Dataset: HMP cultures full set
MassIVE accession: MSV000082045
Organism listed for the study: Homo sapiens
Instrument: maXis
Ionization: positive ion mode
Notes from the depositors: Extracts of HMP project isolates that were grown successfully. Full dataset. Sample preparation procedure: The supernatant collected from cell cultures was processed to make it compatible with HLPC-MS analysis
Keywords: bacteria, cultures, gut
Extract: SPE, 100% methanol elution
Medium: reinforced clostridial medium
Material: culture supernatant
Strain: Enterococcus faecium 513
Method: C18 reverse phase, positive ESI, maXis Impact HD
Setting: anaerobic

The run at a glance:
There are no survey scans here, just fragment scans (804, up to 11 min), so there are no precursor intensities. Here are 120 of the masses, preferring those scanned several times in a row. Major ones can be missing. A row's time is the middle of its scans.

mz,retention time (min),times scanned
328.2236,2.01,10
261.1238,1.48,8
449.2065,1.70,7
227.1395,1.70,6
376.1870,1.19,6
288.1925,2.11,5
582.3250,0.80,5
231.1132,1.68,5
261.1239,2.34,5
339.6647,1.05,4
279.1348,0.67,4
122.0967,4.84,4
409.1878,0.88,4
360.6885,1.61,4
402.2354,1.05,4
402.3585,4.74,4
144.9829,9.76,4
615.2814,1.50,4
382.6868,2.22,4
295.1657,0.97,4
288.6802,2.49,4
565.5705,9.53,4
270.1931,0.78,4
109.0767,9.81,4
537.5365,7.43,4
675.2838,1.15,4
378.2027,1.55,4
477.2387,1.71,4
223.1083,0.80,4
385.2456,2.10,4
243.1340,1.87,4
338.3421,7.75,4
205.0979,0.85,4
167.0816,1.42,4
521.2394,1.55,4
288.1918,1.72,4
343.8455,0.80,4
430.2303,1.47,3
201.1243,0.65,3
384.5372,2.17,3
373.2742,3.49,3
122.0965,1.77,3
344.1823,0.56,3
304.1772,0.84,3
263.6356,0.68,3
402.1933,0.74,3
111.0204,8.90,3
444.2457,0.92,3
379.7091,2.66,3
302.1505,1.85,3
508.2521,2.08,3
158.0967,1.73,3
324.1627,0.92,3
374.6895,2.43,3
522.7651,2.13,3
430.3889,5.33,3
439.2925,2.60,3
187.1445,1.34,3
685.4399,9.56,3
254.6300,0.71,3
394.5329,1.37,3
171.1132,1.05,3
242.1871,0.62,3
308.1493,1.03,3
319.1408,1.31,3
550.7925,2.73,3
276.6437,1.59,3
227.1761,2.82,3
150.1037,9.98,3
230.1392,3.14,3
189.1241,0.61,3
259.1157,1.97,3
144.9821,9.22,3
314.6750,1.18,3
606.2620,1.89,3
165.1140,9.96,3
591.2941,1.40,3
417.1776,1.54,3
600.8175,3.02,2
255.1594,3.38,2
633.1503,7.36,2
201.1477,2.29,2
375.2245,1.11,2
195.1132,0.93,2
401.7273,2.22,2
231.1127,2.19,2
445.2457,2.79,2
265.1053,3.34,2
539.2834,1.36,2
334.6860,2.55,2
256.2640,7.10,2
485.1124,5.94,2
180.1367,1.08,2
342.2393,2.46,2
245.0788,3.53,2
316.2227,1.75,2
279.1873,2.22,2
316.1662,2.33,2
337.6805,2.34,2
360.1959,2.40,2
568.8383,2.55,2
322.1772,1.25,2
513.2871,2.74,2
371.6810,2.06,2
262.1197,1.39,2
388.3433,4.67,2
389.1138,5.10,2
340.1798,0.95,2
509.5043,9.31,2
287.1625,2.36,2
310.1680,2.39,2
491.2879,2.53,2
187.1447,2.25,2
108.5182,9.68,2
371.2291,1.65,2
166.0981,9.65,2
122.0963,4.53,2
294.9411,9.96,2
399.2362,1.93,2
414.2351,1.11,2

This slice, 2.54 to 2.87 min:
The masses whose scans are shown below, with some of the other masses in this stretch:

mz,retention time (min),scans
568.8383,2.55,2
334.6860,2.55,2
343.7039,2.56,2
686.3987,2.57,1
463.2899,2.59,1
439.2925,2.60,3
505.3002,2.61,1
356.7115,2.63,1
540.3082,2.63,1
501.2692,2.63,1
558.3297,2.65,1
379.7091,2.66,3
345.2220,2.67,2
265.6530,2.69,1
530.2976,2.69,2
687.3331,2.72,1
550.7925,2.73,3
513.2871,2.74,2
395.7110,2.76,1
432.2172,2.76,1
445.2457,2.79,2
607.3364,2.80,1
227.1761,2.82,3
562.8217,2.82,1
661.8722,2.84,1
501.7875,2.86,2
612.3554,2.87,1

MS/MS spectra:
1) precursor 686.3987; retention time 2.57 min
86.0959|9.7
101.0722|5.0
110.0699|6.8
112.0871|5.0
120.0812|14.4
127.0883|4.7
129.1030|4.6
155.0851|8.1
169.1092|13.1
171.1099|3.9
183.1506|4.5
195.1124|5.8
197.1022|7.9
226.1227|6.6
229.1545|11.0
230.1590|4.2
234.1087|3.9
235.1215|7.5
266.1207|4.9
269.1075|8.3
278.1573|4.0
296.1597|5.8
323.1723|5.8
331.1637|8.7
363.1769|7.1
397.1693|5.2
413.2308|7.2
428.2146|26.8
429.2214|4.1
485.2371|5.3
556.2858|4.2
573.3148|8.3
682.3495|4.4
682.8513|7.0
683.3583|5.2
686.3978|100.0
Tentative composition C33H52N9O7+. Estimated probability 0.51.
Peak formulas, by exact mass: 86.0959 C5H12N+; 101.0722 C4H9N2O+; 112.0871 C5H10N3+; 120.0812 C8H10N+; 129.1030 C6H13N2O+; 155.0851 C12H11+; 169.1092 C7H13N4O+; 183.1506 C10H19N2O+; 195.1124 C10H15N2O2+; 226.1227 C15H16NO+; 229.1545 C11H21N2O3+; 235.1215 C16H15N2+; 278.1573 C8H20N7O4+; 397.1693 C17H25N4O7+; 485.2371 C25H33N4O6+; 556.2858 C27H38N7O6+; 686.3978 C33H52N9O7+ (precursor)

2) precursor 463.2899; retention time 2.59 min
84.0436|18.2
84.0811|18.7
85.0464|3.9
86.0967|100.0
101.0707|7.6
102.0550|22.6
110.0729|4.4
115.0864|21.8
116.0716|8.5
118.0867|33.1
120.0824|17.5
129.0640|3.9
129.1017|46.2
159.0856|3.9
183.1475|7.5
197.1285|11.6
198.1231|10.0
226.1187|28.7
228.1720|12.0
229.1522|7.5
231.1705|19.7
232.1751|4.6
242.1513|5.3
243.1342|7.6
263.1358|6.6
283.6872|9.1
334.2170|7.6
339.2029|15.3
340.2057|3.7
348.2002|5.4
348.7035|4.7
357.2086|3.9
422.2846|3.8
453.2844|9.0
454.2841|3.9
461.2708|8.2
Small ions: 118.0867 C5H12NO2+, 116.0716 C5H10NO2+, 115.0864 C5H11N2O+, 102.0550 C4H8NO2+, 101.0707 C4H9N2O+, 86.0967 C5H12N+, 84.0811 C5H10N+. No formula scored well. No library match.

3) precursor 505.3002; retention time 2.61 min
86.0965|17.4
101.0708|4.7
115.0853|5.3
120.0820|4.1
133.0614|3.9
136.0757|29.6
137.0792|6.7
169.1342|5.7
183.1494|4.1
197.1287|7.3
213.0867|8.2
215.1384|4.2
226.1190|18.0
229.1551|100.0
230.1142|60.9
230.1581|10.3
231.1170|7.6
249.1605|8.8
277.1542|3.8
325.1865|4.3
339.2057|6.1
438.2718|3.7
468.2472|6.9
C26H41N4O6+; most likely C26H40N4O6 as [M+H]+. No structure assigned. Estimated probability 0.88.
Peak formulas, by exact mass: 86.0965 C5H12N+; 101.0708 C4H9N2O+; 120.0820 C8H10N+; 136.0757 C8H10NO+; 169.1342 C9H17N2O+; 183.1494 C10H19N2O+; 197.1287 C10H17N2O2+; 213.0867 C9H13N2O4+; 215.1384 C10H19N2O3+; 226.1190 C10H16N3O3+; 229.1551 C11H21N2O3+; 230.1142 C9H16N3O4+; 249.1605 C14H21N2O2+; 325.1865 C15H25N4O4+; 339.2057 C21H27N2O2+

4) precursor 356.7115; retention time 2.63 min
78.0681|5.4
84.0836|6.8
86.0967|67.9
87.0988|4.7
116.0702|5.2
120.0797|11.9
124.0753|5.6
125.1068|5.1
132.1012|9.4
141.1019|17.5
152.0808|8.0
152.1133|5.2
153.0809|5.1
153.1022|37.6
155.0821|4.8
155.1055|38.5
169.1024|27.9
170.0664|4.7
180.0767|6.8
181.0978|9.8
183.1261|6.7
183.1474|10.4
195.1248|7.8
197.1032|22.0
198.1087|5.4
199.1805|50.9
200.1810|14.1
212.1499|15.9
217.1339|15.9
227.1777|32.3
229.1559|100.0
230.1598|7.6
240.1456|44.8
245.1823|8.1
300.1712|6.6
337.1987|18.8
Small ions: 116.0702 C5H10NO2+, 86.0967 C5H12N+. No formula scored well. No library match.

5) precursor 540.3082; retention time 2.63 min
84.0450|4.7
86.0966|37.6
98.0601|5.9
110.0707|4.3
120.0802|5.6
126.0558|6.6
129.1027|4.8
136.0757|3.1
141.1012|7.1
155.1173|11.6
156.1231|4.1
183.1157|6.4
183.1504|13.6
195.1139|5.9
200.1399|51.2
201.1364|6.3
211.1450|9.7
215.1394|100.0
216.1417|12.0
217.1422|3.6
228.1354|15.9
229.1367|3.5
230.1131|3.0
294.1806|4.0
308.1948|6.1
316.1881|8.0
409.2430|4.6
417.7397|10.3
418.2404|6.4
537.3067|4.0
Small ions: 126.0558 C6H8NO2+, 86.0966 C5H12N+. No formula scored well. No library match.

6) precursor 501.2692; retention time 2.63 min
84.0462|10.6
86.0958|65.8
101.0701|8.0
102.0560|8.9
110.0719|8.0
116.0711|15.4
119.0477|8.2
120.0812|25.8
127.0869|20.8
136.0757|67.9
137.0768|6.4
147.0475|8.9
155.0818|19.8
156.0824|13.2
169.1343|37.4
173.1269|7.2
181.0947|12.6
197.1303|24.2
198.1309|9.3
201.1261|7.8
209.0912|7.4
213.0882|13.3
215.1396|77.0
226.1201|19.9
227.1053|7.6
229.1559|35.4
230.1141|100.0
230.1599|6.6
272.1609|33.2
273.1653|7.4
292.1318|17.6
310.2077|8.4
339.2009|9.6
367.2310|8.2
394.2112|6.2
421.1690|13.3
Small ions: 169.1343 C9H17N2O+, 120.0812 C8H10N+, 116.0711 C5H10NO2+, 102.0560 C4H8NO2+, 101.0701 C4H9N2O+, 86.0958 C5H12N+. No formula scored well. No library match.

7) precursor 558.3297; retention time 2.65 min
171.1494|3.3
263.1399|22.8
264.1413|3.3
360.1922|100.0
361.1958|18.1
[M+H]+ of C29H43N5O6; probably CC(C)C(N)C(=O)NC(C(=O)N1CCCC1C(=O)N1CCCC1C(=O)NC(Cc1ccccc1)C(=O)O)C(C)C or a near isomer. Estimated probability 0.78.
Peak formulas, by exact mass: 263.1399 C14H19N2O3+; 360.1922 C19H26N3O4+

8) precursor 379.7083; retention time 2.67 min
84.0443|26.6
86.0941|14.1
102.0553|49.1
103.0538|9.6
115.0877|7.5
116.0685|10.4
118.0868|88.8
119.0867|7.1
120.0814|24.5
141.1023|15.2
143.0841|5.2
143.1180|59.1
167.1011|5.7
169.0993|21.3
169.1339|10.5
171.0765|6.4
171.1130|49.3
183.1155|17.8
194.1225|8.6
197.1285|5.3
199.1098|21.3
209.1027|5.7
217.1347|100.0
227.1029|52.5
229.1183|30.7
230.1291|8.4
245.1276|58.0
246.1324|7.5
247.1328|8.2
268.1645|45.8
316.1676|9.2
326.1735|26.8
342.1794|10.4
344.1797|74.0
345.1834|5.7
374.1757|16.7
Small ions: 120.0814 C8H10N+, 119.0867 C9H11+, 118.0868 C5H12NO2+, 115.0877 C5H11N2O+, 103.0538 C8H7+, 102.0553 C4H8NO2+, 84.0443 C4H6NO+. No formula scored well. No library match.

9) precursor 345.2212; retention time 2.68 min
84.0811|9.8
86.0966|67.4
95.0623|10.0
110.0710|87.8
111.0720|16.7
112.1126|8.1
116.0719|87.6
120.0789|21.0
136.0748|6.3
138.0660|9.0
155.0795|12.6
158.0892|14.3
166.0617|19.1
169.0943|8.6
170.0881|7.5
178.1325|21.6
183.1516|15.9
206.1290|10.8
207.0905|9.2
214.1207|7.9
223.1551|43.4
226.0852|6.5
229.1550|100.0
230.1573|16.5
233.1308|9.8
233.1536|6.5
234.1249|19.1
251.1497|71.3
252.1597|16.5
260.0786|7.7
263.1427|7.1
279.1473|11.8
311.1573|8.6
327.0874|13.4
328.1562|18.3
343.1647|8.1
Small ions: 116.0719 C5H10NO2+, 112.1126 C7H14N+, 86.0966 C5H12N+, 84.0811 C5H10N+. No formula scored well. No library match.

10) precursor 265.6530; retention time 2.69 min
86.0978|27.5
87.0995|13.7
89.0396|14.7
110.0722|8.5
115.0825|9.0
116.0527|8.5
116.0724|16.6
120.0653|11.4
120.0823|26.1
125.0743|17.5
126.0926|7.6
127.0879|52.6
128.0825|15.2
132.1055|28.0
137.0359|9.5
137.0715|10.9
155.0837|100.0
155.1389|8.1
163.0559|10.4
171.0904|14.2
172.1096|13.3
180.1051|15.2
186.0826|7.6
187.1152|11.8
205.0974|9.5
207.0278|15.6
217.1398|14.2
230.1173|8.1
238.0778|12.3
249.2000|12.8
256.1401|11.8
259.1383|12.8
No formula scored well. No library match.

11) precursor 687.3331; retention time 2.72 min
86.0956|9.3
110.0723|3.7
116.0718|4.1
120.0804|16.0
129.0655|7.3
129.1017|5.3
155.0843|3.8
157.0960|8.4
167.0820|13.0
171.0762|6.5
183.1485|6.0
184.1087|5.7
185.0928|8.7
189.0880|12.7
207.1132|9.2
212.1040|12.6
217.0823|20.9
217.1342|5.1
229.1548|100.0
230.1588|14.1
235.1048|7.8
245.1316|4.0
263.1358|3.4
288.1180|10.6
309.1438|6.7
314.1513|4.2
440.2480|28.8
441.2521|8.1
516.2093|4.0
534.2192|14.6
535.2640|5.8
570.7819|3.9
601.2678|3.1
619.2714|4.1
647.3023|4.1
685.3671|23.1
Small ions: 129.0655 C5H9N2O2+, 120.0804 C8H10N+, 86.0956 C5H12N+. No formula scored well. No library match.

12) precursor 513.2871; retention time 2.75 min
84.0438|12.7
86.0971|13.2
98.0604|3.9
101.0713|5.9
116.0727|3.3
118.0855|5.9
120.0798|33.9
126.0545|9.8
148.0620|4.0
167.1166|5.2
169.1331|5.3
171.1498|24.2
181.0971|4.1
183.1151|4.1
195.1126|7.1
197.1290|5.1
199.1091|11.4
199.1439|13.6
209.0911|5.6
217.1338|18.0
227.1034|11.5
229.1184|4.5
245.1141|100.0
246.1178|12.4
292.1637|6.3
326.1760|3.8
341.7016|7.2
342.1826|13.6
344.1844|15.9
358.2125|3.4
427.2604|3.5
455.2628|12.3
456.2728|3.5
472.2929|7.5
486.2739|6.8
Small ions: 118.0855 C5H12NO2+, 101.0713 C4H9N2O+, 86.0971 C5H12N+. No formula scored well. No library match.

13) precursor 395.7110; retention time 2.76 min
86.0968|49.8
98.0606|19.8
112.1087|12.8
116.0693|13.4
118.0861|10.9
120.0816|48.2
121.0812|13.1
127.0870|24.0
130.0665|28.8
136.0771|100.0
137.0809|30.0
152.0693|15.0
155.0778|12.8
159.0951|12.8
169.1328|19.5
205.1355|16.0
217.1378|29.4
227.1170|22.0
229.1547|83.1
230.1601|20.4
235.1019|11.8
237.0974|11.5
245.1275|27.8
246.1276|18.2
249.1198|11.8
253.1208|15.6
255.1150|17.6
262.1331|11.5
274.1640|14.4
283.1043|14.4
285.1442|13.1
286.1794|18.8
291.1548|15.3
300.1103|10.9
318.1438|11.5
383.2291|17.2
Small ions: 120.0816 C8H10N+, 118.0861 C5H12NO2+, 98.0606 C5H8NO+, 86.0968 C5H12N+. No formula scored well. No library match.

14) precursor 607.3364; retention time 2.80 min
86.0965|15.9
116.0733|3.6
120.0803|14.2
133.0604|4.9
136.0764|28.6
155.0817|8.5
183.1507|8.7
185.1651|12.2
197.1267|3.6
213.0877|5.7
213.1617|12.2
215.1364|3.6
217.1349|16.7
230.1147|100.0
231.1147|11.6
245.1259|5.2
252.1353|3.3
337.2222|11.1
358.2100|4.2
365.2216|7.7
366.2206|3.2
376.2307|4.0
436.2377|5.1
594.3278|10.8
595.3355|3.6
Small ions: 136.0764 C8H10NO+, 120.0803 C8H10N+, 86.0965 C5H12N+. No formula scored well. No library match.

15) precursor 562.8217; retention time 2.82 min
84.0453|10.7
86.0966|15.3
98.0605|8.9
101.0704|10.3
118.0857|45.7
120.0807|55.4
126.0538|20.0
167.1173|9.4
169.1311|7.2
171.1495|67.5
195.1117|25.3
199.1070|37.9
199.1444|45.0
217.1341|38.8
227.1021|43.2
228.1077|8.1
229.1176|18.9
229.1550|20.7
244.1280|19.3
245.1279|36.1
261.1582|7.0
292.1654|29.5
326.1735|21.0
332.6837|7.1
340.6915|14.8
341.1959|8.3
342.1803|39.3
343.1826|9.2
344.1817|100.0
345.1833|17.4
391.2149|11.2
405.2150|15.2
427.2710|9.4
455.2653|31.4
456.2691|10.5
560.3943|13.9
Small ions: 120.0807 C8H10N+, 118.0857 C5H12NO2+, 101.0704 C4H9N2O+, 86.0966 C5H12N+, 84.0453 C4H6NO+. No formula scored well. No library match.

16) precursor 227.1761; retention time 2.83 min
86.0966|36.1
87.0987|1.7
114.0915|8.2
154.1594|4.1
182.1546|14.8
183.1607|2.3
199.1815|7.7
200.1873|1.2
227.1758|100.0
Tentatively Cyclo(L-leucyl-leucyl), CC(C)CC1NC(=O)C(CC(C)C)NC1=O or a related isomer (C12H22N2O2, [M+H]+). Estimated probability 0.51.
Peak formulas, by exact mass: 86.0966 C5H12N+; 114.0915 C6H12NO+; 154.1594 C10H20N+; 182.1546 C11H20NO+; 199.1815 C11H23N2O+; 227.1758 C12H23N2O2+ (precursor)

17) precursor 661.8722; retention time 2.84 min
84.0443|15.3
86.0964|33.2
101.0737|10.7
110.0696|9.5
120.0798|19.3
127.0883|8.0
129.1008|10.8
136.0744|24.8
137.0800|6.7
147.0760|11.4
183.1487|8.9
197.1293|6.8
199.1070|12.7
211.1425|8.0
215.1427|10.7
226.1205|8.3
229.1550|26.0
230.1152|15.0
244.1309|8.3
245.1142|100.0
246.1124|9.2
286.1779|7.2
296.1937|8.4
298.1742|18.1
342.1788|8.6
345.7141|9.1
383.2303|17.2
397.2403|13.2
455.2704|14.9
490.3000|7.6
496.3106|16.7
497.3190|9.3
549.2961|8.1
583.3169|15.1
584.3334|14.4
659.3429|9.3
Small ions: 147.0760 C5H11N2O3+, 86.0964 C5H12N+, 84.0443 C4H6NO+. No formula scored well. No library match.

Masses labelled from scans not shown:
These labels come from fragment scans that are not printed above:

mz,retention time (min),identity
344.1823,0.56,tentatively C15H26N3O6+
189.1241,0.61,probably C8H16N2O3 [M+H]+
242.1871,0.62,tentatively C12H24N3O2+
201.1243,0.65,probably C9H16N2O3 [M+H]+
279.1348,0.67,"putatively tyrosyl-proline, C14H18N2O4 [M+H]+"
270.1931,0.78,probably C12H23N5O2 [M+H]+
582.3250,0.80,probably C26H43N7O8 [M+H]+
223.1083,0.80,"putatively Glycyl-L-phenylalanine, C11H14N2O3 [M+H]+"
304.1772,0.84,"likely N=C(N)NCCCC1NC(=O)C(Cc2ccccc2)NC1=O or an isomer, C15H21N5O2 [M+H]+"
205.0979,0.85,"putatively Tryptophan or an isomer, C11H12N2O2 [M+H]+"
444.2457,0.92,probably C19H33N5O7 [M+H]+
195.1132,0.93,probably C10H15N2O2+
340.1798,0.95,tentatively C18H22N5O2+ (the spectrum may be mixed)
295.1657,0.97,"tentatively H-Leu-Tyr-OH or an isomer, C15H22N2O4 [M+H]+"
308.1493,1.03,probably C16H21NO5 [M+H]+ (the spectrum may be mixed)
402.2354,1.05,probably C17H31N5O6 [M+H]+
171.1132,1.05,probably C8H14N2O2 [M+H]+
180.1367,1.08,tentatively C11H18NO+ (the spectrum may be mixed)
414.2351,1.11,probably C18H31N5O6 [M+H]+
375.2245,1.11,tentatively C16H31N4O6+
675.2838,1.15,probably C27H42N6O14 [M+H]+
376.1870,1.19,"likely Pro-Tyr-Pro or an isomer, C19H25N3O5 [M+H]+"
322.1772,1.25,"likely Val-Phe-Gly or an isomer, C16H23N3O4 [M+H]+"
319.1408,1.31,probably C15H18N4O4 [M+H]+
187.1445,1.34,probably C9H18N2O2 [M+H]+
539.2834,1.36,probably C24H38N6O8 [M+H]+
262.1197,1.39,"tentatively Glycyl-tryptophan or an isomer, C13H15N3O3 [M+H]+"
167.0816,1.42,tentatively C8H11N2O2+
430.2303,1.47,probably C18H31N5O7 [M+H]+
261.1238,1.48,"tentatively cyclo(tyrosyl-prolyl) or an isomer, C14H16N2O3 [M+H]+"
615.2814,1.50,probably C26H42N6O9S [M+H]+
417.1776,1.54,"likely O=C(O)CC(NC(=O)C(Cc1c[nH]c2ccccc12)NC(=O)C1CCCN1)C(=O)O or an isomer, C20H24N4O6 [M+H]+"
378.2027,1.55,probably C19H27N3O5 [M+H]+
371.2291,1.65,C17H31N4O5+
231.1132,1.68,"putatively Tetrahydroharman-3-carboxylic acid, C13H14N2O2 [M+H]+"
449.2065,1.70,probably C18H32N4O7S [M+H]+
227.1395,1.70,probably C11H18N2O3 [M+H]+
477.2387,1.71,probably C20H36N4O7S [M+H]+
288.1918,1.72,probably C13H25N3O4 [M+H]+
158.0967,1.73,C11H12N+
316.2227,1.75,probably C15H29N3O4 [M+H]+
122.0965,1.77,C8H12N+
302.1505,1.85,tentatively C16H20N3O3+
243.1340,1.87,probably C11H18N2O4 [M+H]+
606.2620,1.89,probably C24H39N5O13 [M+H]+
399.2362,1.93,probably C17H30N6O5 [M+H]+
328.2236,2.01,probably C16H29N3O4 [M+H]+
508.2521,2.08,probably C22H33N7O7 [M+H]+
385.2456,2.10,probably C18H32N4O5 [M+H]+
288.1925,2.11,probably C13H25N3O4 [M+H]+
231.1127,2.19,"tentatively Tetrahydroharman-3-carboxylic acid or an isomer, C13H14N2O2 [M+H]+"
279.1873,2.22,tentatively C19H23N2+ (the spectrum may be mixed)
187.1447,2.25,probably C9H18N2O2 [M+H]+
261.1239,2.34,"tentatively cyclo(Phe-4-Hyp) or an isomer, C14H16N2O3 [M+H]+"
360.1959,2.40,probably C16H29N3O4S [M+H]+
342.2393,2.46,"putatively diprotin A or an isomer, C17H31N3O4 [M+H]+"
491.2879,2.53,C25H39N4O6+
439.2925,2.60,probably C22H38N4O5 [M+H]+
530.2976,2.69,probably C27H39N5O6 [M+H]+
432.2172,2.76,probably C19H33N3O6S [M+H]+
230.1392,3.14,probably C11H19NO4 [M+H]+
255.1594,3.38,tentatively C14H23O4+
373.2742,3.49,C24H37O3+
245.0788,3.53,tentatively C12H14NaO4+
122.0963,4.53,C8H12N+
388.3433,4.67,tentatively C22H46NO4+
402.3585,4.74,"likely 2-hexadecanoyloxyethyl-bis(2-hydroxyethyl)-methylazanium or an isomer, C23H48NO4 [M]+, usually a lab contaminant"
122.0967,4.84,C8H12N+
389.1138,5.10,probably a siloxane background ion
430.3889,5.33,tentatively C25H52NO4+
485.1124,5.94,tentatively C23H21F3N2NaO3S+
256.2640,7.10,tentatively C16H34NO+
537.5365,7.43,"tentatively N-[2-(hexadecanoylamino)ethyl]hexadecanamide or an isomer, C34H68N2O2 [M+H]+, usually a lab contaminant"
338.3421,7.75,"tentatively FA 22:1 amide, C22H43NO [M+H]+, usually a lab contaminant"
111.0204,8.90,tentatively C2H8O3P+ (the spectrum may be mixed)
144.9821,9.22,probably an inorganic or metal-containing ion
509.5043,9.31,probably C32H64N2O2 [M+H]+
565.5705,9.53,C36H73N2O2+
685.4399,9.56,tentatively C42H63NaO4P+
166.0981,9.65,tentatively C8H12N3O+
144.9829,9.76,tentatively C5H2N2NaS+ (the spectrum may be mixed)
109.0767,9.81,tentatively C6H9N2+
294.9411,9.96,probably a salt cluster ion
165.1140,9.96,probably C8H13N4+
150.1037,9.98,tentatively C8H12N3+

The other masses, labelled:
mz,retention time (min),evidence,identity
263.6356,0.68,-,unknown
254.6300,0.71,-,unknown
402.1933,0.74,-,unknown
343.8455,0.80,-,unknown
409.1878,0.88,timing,probably [2M+H]+ of the molecule that gives 205.0979 (putatively Tryptophan or an isomer)
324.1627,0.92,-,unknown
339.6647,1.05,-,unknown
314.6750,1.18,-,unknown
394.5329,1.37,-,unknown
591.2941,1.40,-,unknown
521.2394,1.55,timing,probably [2M+H]+ of the molecule that gives 261.1238 (tentatively cyclo(tyrosyl-prolyl) or an isomer)
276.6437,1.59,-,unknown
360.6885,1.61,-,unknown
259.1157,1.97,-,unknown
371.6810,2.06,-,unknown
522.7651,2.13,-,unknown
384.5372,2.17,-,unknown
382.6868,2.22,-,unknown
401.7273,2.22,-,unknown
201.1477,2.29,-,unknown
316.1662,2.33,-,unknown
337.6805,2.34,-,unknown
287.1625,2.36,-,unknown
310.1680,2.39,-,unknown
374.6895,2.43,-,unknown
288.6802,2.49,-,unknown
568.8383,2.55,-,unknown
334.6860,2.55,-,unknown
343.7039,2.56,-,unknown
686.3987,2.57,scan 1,tentatively C33H52N9O7+
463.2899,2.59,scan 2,unknown
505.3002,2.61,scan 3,probably C26H40N4O6 [M+H]+
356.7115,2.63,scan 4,unknown
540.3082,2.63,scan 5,unknown
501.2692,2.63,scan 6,unknown
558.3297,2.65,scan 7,"likely CC(C)C(N)C(=O)NC(C(=O)N1CCCC1C(=O)N1CCCC1C(=O)NC(Cc1ccccc1)C(=O)O)C(C)C or an isomer, C29H43N5O6 [M+H]+"
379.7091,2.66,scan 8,unknown
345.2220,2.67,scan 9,unknown
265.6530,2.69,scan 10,unknown
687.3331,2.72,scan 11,unknown
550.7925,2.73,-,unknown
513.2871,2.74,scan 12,unknown
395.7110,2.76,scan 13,unknown
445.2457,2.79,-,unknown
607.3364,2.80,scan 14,unknown
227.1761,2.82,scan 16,"tentatively Cyclo(L-leucyl-leucyl) or an isomer, C12H22N2O2 [M+H]+"
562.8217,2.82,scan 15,unknown
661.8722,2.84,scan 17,unknown
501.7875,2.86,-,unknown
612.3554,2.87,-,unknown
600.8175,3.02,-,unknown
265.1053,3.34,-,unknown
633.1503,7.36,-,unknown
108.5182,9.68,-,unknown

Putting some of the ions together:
- At 0.85 min, 2 masses probably come from one molecule, putatively Tryptophan or an isomer (C11H12N2O2): 205.0979 [M+H]+ and 409.1878 [2M+H]+.
- At 1.48 min, 2 masses probably come from one molecule, tentatively cyclo(tyrosyl-prolyl) or an isomer (C14H16N2O3): 261.1238 [M+H]+ and 521.2394 [2M+H]+.